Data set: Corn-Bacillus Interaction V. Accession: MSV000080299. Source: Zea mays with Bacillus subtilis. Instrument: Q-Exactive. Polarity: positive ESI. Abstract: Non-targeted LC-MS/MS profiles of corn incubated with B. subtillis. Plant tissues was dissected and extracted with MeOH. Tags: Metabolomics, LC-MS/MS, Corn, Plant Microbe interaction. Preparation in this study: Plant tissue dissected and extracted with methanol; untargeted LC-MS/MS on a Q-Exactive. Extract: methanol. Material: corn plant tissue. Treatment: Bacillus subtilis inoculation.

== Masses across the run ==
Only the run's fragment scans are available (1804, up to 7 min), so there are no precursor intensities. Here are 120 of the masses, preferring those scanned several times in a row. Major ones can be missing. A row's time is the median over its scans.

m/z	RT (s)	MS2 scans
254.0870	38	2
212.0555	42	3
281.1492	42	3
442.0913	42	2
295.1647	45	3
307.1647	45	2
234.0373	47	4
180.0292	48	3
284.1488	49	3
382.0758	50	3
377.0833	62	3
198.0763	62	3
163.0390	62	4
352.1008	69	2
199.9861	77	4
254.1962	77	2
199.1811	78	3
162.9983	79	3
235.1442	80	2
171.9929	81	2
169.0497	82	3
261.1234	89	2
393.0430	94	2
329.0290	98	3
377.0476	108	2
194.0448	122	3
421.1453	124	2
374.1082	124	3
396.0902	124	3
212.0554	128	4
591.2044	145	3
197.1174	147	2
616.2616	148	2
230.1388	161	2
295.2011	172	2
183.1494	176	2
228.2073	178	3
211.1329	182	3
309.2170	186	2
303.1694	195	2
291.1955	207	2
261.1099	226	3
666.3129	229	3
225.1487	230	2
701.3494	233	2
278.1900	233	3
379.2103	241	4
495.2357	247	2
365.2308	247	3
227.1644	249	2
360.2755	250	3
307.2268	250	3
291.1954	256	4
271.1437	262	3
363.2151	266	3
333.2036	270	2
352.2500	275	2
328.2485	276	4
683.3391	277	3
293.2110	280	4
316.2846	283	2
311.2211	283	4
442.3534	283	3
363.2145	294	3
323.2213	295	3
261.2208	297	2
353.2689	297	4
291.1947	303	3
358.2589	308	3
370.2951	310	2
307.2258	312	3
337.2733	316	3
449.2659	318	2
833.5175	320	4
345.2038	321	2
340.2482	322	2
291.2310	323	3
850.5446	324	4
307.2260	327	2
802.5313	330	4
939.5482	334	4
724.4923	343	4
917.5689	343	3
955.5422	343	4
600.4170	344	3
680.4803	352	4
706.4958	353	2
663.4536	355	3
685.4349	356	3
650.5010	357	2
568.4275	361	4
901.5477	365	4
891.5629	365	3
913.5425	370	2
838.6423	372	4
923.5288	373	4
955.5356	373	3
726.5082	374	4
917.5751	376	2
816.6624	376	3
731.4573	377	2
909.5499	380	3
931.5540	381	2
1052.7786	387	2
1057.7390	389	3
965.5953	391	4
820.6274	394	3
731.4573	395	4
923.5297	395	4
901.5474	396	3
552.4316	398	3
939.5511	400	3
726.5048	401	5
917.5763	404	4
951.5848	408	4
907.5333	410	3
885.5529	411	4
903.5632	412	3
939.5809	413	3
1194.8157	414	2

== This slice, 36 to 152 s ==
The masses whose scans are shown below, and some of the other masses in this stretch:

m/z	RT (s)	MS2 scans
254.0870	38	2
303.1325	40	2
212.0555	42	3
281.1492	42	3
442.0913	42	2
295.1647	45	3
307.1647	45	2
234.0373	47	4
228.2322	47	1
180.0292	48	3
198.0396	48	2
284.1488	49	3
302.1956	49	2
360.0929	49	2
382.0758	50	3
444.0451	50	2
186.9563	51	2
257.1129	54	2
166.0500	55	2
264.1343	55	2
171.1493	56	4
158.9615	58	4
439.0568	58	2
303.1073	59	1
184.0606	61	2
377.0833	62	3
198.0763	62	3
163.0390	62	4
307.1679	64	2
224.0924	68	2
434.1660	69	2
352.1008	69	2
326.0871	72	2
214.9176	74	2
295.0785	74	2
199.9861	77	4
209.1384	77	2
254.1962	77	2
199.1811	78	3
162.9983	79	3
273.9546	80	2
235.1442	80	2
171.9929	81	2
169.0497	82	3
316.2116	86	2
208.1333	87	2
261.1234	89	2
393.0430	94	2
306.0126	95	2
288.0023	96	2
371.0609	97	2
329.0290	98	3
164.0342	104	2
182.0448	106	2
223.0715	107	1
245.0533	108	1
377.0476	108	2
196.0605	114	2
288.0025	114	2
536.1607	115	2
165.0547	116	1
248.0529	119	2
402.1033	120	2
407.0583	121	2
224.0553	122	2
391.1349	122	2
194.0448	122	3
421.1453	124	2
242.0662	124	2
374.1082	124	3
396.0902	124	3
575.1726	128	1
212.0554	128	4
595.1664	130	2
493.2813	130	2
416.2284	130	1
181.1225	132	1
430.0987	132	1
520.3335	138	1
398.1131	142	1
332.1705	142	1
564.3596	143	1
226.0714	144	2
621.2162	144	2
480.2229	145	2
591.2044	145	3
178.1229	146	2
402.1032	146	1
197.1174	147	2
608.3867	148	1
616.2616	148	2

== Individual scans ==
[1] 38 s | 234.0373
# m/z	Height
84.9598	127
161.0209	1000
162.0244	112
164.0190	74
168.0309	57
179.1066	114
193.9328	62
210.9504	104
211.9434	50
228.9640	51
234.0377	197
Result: Tentatively DIMBOA, COc1ccc2c(c1)OC(O)C(=O)N2O (C9H9NO5, [M+Na]+). This ion alone may not settle the call. Confidence 0.70.
Peak assignments:
161.0209 C7H6NaO3+
234.0377 C9H9NNaO5+ precursor

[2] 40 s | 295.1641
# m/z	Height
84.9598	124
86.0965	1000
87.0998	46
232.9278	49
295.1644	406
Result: Tentative composition C15H23N2O4+. This scan alone may not settle the call. Confidence 0.63.
Peak assignments:
86.0965 C5H12N+
295.1644 C15H23N2O4+ precursor

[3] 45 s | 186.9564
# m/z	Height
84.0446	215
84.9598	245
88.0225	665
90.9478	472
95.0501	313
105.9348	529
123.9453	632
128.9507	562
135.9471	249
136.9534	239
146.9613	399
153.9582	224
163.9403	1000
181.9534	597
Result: Likely inorganic or metal-containing ion. Confidence 0.80.

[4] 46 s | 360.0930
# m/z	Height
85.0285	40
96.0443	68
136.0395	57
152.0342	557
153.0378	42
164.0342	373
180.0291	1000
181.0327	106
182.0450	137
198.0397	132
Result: [M+H]+ of C14H17NO10; a weak lead is TRIBOA-glucoside, O=C1C(OC2OC(CO)C(O)C(O)C2O)Oc2cc(O)ccc2N1O or something close to it. Confidence 0.54.
Peak assignments:
85.0285 C4H5O2+
96.0443 C5H6NO+
136.0395 C7H6NO2+
152.0342 C7H6NO3+
164.0342 C8H6NO3+
180.0291 C8H6NO4+
182.0450 C8H8NO4+
198.0397 C8H8NO5+

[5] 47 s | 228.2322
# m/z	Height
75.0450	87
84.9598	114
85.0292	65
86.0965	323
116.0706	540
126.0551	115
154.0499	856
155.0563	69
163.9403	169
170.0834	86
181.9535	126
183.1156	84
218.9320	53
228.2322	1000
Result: Tentative composition C14H30NO+. Much of the strong signal is not assigned to this ion.

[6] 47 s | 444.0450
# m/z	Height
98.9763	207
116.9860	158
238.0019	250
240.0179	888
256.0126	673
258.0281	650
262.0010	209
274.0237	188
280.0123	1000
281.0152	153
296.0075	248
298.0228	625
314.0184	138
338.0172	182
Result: Likely metal adduct ion. Confidence 0.55.

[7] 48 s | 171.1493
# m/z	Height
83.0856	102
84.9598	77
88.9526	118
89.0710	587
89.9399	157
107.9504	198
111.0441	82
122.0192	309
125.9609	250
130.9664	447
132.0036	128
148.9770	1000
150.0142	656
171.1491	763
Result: Tentative composition C9H19N2O+. This scan alone may not settle the call. Much of the strong signal is not assigned to this ion.

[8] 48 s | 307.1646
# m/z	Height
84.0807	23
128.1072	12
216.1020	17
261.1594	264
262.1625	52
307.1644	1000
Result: Tentative composition C16H23N2O4+. This scan alone may not settle the call. Confidence 0.82.
Peak assignments:
84.0807 C5H10N+
128.1072 C7H14NO+
216.1020 C13H14NO2+
261.1594 C15H21N2O2+
307.1644 C16H23N2O4+ precursor

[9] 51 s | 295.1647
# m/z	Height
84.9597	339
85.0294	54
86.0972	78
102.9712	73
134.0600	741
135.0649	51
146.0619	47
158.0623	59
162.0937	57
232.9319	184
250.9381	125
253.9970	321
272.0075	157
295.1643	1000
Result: Tentative composition C15H23N2O4+. This scan alone may not settle the call.

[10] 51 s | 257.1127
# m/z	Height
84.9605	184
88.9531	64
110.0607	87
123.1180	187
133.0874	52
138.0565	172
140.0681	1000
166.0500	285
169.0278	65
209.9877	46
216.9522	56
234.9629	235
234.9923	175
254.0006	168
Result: Tentative composition C11H17N2O5+. This scan alone may not settle the call. Much of the strong signal is not assigned to this ion.

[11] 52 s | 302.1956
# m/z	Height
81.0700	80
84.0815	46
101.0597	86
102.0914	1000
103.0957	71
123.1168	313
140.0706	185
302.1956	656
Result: Tentatively CC1(C)CC(OC(=O)CCC(=O)O)CC(C)(C)N1CCO (C15H27NO5, [M+H]+). Confidence 0.64.
Peak assignments:
81.0700 C6H9+
84.0815 C5H10N+
101.0597 C5H9O2+
102.0914 C5H12NO+
123.1168 C9H15+
140.0706 C7H10NO2+
302.1956 C15H28NO5+ precursor
Possible structures for C15H27NO5 [M+H]+ (probability):
CC1(C)CC(OC(=O)CCC(=O)O)CC(C)(C)N1CCO 0.64
CC1(C)CC(O)CC(C)(C)N1CCOC(=O)CCC(=O)O 0.05
CCON1C(C)(C)CC(OC(=O)CCC(=O)O)CC1(C)C 0.04
CC(O)N1C(C)(C)CC(OC(=O)CCC(=O)O)CC1(C)C 0.03
other 0.24

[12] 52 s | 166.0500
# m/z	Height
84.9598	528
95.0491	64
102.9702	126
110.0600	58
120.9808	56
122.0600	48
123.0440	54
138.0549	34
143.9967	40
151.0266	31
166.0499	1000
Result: Composition C8H8NO3+; not identified further. May be an in-source fragment.

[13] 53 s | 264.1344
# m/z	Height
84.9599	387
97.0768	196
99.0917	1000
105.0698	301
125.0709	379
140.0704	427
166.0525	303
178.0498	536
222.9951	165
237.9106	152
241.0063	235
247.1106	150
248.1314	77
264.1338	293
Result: Likely formula C13H17N3O3 ([M+H]+, ion C13H18N3O3+). Confidence 0.84.
Peak assignments:
97.0768 C5H9N2+
99.0917 C5H11N2+
105.0698 C8H9+
125.0709 C6H9N2O+
140.0704 C7H10NO2+
166.0525 C11H6N2+•
178.0498 C9H8NO3+
264.1338 C13H18N3O3+ precursor

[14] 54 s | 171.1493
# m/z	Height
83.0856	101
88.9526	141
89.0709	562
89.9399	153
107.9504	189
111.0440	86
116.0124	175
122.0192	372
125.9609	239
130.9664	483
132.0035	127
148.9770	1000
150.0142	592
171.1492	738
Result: Tentative composition C9H19N2O+. This scan alone may not settle the call. Much of the strong signal is not assigned to this ion.

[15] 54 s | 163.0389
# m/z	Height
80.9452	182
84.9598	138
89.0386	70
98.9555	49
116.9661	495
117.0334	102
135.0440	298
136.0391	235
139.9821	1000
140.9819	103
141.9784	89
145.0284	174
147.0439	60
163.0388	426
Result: Tentative composition C9H7O3+. Much of the strong signal is not assigned to this ion.

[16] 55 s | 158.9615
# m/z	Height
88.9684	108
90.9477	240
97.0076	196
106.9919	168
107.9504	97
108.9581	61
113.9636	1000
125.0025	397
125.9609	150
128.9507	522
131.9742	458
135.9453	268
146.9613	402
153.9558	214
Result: Likely salt cluster ion. Confidence 0.80.

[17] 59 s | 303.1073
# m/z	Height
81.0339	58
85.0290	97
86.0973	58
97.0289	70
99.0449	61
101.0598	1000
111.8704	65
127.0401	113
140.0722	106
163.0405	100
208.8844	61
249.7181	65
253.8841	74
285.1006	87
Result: Composition C13H19O8+; not identified further. This ion alone may not settle the call. Confidence 0.93.
Peak assignments:
81.0339 C5H5O+
85.0290 C4H5O2+
97.0289 C5H5O2+
99.0449 C5H7O2+
101.0598 C5H9O2+

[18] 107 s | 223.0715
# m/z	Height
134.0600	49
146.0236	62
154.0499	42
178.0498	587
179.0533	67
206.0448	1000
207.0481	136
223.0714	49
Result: Composition C10H11N2O4+; not identified further. Confidence 0.99.
Peak assignments:
134.0600 C8H8NO+
154.0499 C7H8NO3+
178.0498 C9H8NO3+
206.0448 C10H8NO4+
223.0714 C10H11N2O4+ precursor

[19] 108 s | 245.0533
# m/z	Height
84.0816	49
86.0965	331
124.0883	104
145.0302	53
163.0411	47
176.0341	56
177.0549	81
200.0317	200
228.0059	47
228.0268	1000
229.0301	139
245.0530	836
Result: Composition C10H10N2NaO4+; not identified further. This ion alone may not settle the call. Confidence 0.97.
Peak assignments:
176.0341 C9H6NO3+
177.0549 C10H9O3+
200.0317 C9H7NNaO3+
228.0268 C10H7NNaO4+
245.0530 C10H10N2NaO4+ precursor

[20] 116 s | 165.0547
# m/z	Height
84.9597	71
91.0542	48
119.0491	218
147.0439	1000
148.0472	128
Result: Composition C9H9O3+; not identified further. Confidence 1.00.
Peak assignments:
91.0542 C7H7+
119.0491 C8H7O+
147.0439 C9H7O2+

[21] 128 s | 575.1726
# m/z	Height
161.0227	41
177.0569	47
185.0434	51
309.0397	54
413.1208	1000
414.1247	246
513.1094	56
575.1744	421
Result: Likely formula C26H32O13 ([M+Na]+, ion C26H32NaO13+). Confidence 0.97.
Peak assignments:
161.0227 C9H5O3+
185.0434 C8H9O5+
309.0397 C17H9O6+
413.1208 C20H22NaO8+
575.1744 C26H32NaO13+ precursor

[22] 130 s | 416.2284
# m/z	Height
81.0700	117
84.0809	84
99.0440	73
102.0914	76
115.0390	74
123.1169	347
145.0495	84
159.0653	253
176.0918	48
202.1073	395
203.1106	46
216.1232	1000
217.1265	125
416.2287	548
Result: Likely formula C20H33NO8 ([M+H]+, ion C20H34NO8+). Confidence 0.95.
Peak assignments:
81.0700 C6H9+
84.0809 C5H10N+
99.0440 C5H7O2+
102.0914 C5H12NO+
115.0390 C5H7O3+
123.1169 C9H15+
145.0495 C6H9O4+
159.0653 C7H11O4+
176.0918 C7H14NO4+
202.1073 C9H16NO4+
216.1232 C10H18NO4+
416.2287 C20H34NO8+ precursor

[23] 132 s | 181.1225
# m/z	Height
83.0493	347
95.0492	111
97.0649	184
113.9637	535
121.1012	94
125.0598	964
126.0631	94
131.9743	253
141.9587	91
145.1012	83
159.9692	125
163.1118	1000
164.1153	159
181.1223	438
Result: Likely formula C11H16O2 ([M+H]+, ion C11H17O2+). Confidence 0.93.
Peak assignments:
83.0493 C5H7O+
95.0492 C6H7O+
97.0649 C6H9O+
121.1012 C9H13+
125.0598 C7H9O2+
145.1012 C11H13+
163.1118 C11H15O+
181.1223 C11H17O2+ precursor

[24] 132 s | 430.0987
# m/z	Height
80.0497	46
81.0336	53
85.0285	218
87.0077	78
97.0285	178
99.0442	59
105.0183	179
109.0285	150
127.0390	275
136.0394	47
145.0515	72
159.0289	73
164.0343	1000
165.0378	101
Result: Likely formula C17H19NO12 ([M+H]+, ion C17H20NO12+). Confidence 0.98.
Peak assignments:
80.0497 C5H6N+
81.0336 C5H5O+
85.0285 C4H5O2+
87.0077 C3H3O3+
97.0285 C5H5O2+
99.0442 C5H7O2+
105.0183 C3H5O4+
109.0285 C6H5O2+
127.0390 C6H7O3+
136.0394 C7H6NO2+
159.0289 C6H7O5+
164.0343 C8H6NO3+
Possible structures for C17H19NO12 [M+H]+ (probability):
O=C(O)CC(=O)OCC1OC(OC2Oc3ccccc3N(O)C2=O)C(O)C(O)C1O (in silico) 0.16
other 0.84

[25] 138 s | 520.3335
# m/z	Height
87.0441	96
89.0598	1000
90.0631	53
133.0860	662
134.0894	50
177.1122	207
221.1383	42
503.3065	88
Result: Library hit: undecaethylene glycol; C22H46O12; [M+NH4]+; OCCOCCOCCOCCOCCOCCOCCOCCOCCOCCOCCO. (Organooxygen compounds).
Peak assignments:
87.0441 C4H7O2+
89.0598 C4H9O2+ from *CCOCCO
133.0860 C6H13O3+ from *CCOCCOCCO
177.1122 C8H17O4+ from *CCOCCOCCOCCO
221.1383 C10H21O5+ from *CCOCCOCCOCCOCCO
503.3065 C22H47O12+

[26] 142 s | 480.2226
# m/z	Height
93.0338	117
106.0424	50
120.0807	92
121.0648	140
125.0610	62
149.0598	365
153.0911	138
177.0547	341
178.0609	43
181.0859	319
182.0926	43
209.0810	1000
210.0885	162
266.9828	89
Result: Likely formula C24H30O9 ([M+NH4]+, ion C24H34NO9+). Confidence 0.95.
Peak assignments:
93.0338 C6H5O+
121.0648 C8H9O+
149.0598 C9H9O2+
153.0911 C9H13O2+
177.0547 C10H9O3+
181.0859 C10H13O3+
209.0810 C11H13O4+
210.0885 C11H14O4+•

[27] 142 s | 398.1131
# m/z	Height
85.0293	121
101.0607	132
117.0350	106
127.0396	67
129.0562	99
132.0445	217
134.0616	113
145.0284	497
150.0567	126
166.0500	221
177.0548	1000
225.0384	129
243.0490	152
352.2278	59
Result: Low-mass fragments fit 127.0396 C6H7O3+, 101.0607 C5H9O2+, 85.0293 C4H5O2+.

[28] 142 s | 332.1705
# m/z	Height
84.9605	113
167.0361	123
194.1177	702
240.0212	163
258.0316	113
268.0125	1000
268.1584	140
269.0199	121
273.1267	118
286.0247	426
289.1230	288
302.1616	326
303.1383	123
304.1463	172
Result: Unassigned.

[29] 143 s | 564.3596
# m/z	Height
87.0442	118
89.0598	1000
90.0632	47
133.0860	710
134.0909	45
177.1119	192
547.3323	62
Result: C24H50O13, seen as [M+NH4]+. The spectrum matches dodecaethylene glycol, OCCOCCOCCOCCOCCOCCOCCOCCOCCOCCOCCOCCO (MSI level 2). Class: Organooxygen compounds.
Peak assignments:
87.0442 C4H7O2+
89.0598 C4H9O2+ from *CCOCCO
133.0860 C6H13O3+ from *CCOCCOCCO
177.1119 C8H17O4+ from *CCOCCOCCOCCO
547.3323 C24H51O13+

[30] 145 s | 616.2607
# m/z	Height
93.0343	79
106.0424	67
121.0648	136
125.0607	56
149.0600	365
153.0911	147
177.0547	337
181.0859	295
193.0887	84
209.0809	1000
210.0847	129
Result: [M+NH4]+ of C28H38O14; a weak lead is COc1cc(C(O)C(COC2OC(CO)C(O)C(O)C2O)Oc2c(OC)cc(C=CCO)cc2OC)cc(OC)c1O or something close to it. Confidence 0.52.
Peak assignments:
93.0343 C6H5O+
121.0648 C8H9O+
125.0607 C7H9O2+
149.0600 C9H9O2+
153.0911 C9H13O2+
177.0547 C10H9O3+
181.0859 C10H13O3+
209.0809 C11H13O4+
Possible structures for C28H38O14 [M+NH4]+ (probability):
COc1cc(C(O)C(COC2OC(CO)C(O)C(O)C2O)Oc2c(OC)cc(C=CCO)cc2OC)cc(OC)c1O 0.07
COc1cc(C=CCO)cc(OC)c1OC(CO)C(O)c1cc(OC)c(OC2OC(CO)C(O)C(O)C2O)c(OC)c1 0.04
COc1cc(C(O)C(COC2C(O)OC(CO)C(O)C2O)Oc2c(OC)cc(C=CCO)cc2OC)cc(OC)c1O 0.03
other 0.86

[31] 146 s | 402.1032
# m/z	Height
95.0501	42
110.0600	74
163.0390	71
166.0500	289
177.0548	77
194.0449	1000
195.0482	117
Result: Likely formula C16H19NO11 ([M+H]+, ion C16H20NO11+). Confidence 0.98.
Peak assignments:
95.0501 C6H7O+
110.0600 C6H8NO+
163.0390 C9H7O3+
166.0500 C8H8NO3+
177.0548 C10H9O3+
194.0449 C9H8NO4+

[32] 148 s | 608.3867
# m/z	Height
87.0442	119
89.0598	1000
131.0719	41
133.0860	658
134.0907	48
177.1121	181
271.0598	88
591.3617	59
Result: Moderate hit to HO-PEG13-OH, OCCOCCOCCOCCOCCOCCOCCOCCOCCOCCOCCOCCOCCO; C26H54O14 as [M+NH4]+. The formula is firmer than the structure.
Peak assignments:
87.0442 C4H7O2+
89.0598 C4H9O2+
133.0860 C6H13O3+
177.1121 C8H17O4+

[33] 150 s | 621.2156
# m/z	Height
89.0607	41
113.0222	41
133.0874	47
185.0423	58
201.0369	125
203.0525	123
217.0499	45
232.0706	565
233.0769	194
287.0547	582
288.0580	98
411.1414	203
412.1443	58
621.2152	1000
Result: Comes out with scan 30, and the two masses fit one molecule, C28H38O14, as [M+NH4]+ there and [M+Na]+ here. The ion is then C28H38NaO14+.
Peak assignments:
89.0607 C4H9O2+
185.0423 C6H10NaO5+
201.0369 C6H10NaO6+
203.0525 C6H12NaO6+
217.0499 C12H9O4+
232.0706 C11H13NaO4+•
287.0547 C15H11O6+
411.1414 C21H24NaO7+
621.2152 C28H38NaO14+ precursor
Possible structures for C28H38O14 [M+Na]+ (probability):
COc1cc(C(O)C(COC2OC(CO)C(O)C(O)C2O)Oc2c(OC)cc(CC=CO)cc2OC)cc(OC)c1O 0.10
COc1cc(C(OC2OC(CO)C(O)C(O)C2O)C(CO)Oc2c(OC)cc(C=CCO)cc2OC)cc(OC)c1O 0.09
COc1cc(C=CCO)cc(OC)c1OC(CO)C(O)c1cc(OC)c(OC2OC(CO)C(O)C(O)C2O)c(OC)c1 0.04
other 0.77

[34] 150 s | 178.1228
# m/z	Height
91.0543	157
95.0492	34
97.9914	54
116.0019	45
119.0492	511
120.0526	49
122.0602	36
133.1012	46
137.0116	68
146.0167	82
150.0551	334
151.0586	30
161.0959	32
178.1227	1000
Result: Composition C11H16NO+; not identified further. Confidence 0.96.
Peak assignments:
91.0543 C7H7+
95.0492 C6H7O+
119.0492 C8H7O+
122.0602 C7H8NO+
133.1012 C10H13+
161.0959 C11H13O+
178.1227 C11H16NO+ precursor

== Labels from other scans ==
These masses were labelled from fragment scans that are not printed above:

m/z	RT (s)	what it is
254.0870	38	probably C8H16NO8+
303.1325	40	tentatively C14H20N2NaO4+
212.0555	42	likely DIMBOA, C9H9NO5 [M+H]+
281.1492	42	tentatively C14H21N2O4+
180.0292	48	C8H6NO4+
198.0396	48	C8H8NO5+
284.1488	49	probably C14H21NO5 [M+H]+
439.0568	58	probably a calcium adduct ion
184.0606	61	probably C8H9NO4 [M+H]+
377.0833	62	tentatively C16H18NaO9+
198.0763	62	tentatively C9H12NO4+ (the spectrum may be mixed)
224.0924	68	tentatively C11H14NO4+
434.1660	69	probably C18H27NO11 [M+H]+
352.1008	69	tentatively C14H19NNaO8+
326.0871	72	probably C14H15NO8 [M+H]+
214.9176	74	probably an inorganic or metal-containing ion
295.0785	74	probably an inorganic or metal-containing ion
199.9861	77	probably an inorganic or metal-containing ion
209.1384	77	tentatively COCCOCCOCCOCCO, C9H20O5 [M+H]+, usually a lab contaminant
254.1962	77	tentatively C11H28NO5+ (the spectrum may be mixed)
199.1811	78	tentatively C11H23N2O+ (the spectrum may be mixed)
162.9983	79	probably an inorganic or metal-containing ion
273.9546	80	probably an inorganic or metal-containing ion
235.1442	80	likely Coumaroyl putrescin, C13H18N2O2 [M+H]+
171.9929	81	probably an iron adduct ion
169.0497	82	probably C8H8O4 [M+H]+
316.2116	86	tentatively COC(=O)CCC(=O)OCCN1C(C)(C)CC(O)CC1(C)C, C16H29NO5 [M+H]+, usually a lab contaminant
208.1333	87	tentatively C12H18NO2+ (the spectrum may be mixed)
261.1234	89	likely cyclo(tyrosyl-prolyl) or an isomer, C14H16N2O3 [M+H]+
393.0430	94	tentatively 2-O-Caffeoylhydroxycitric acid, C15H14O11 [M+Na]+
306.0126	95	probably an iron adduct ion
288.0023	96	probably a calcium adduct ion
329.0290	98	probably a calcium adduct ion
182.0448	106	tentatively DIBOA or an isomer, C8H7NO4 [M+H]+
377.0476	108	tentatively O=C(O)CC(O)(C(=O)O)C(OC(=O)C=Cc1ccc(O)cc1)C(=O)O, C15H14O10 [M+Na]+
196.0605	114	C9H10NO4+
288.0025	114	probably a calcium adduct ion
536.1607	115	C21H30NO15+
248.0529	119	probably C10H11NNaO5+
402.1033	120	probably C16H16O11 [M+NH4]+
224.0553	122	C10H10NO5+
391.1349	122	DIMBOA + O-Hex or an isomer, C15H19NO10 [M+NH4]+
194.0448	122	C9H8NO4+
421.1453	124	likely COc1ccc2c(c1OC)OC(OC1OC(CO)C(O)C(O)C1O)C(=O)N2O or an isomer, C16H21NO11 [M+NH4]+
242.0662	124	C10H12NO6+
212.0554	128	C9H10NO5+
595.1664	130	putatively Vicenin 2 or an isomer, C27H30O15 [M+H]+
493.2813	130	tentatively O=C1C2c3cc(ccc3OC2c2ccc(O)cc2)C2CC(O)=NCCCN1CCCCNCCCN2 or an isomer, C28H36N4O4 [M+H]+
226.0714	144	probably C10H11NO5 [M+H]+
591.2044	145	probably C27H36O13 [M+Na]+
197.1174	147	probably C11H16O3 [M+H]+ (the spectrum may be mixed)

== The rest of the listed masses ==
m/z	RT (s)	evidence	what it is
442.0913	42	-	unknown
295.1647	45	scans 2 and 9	tentatively C15H23N2O4+
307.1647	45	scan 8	tentatively C16H23N2O4+
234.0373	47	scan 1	tentatively DIMBOA, C9H9NO5 [M+Na]+
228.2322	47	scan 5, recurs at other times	tentatively C14H30NO+ (the spectrum may be mixed) (perhaps background, or a peak's tail)
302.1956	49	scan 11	tentatively CC1(C)CC(OC(=O)CCC(=O)O)CC(C)(C)N1CCO, C15H27NO5 [M+H]+, usually a lab contaminant
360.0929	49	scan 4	tentatively TRIBOA-glucoside or an isomer, C14H17NO10 [M+H]+
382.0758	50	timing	probably [M+Na]+ of the molecule that gives 360.0929 (tentatively TRIBOA-glucoside or an isomer)
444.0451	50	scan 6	probably a metal adduct ion
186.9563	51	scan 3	probably an inorganic or metal-containing ion
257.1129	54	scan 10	tentatively C11H17N2O5+ (the spectrum may be mixed)
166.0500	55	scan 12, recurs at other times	probably C8H8NO3+ (perhaps background, or a peak's tail)
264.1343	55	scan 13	probably C13H17N3O3 [M+H]+
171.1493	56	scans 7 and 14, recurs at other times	tentatively C9H19N2O+ (the spectrum may be mixed) (perhaps background, or a peak's tail)
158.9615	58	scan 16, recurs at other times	probably a salt cluster ion (perhaps background, or a peak's tail)
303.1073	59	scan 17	probably C13H19O8+
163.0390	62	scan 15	tentatively C9H7O3+ (the spectrum may be mixed)
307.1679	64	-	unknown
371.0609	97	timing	probably [M+H]+ of the molecule that gives 393.0430 (tentatively 2-O-Caffeoylhydroxycitric acid)
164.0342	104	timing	probably [M+H-H2O]+ of the molecule that gives 182.0448 (tentatively DIBOA or an isomer)
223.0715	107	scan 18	C10H11N2O4+
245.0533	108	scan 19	probably C10H10N2NaO4+
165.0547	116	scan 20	C9H9O3+
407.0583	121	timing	probably [M+Na]+ of the molecule that gives 402.1033 (C16H16O11)
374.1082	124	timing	probably [M+H]+ of the molecule that gives 391.1349 (DIMBOA + O-Hex or an isomer)
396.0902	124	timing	probably [M+Na]+ of the molecule that gives 391.1349 (DIMBOA + O-Hex or an isomer)
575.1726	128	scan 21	probably C26H32O13 [M+Na]+
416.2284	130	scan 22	probably C20H33NO8 [M+H]+
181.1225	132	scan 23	probably C11H16O2 [M+H]+
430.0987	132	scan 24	probably C17H19NO12 [M+H]+
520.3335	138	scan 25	putatively undecaethylene glycol, C22H46O12 [M+NH4]+, usually a lab contaminant
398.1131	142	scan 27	unknown
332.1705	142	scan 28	unknown
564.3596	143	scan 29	putatively dodecaethylene glycol, C24H50O13 [M+NH4]+, usually a lab contaminant
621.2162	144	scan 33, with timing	probably [M+Na]+ of the molecule that gives 616.2616 (C28H38O14)
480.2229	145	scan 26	probably C24H30O9 [M+NH4]+
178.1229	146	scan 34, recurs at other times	C11H16NO+ (perhaps background, or a peak's tail)
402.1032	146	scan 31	probably C16H19NO11 [M+H]+
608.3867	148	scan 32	tentatively HO-PEG13-OH or an isomer, C26H54O14 [M+NH4]+, usually a lab contaminant
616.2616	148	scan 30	tentatively COc1cc(C(O)C(COC2OC(CO)C(O)C(O)C2O)Oc2c(OC)cc(C=CCO)cc2OC)cc(OC)c1O or an isomer, C28H38O14 [M+NH4]+

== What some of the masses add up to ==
- At 49 s, 2 masses probably come from one molecule, tentatively TRIBOA-glucoside or an isomer (C14H17NO10): 360.0929 [M+H]+ and 382.0758 [M+Na]+.
- At 94 s, 2 masses probably come from one molecule, tentatively 2-O-Caffeoylhydroxycitric acid (C15H14O11): 393.0430 [M+Na]+ and 371.0609 [M+H]+.
- At 106 s, 2 masses probably come from one molecule, tentatively DIBOA or an isomer (C8H7NO4): 182.0448 [M+H]+ and 164.0342 [M+H-H2O]+.
- At 120 s, 2 masses probably come from one molecule, C16H16O11: 402.1033 [M+NH4]+ and 407.0583 [M+Na]+.
- At 122 s, 3 masses probably come from one molecule, DIMBOA + O-Hex or an isomer (C15H19NO10): 391.1349 [M+NH4]+, 374.1082 [M+H]+ and 396.0902 [M+Na]+.
- At 148 s, 2 masses probably come from one molecule, tentatively COc1cc(C(O)C(COC2OC(CO)C(O)C(O)C2O)Oc2c(OC)cc(C=CCO)cc2OC)cc(OC)c1O or an isomer (C28H38O14): 616.2616 [M+NH4]+ and 621.2162 [M+Na]+.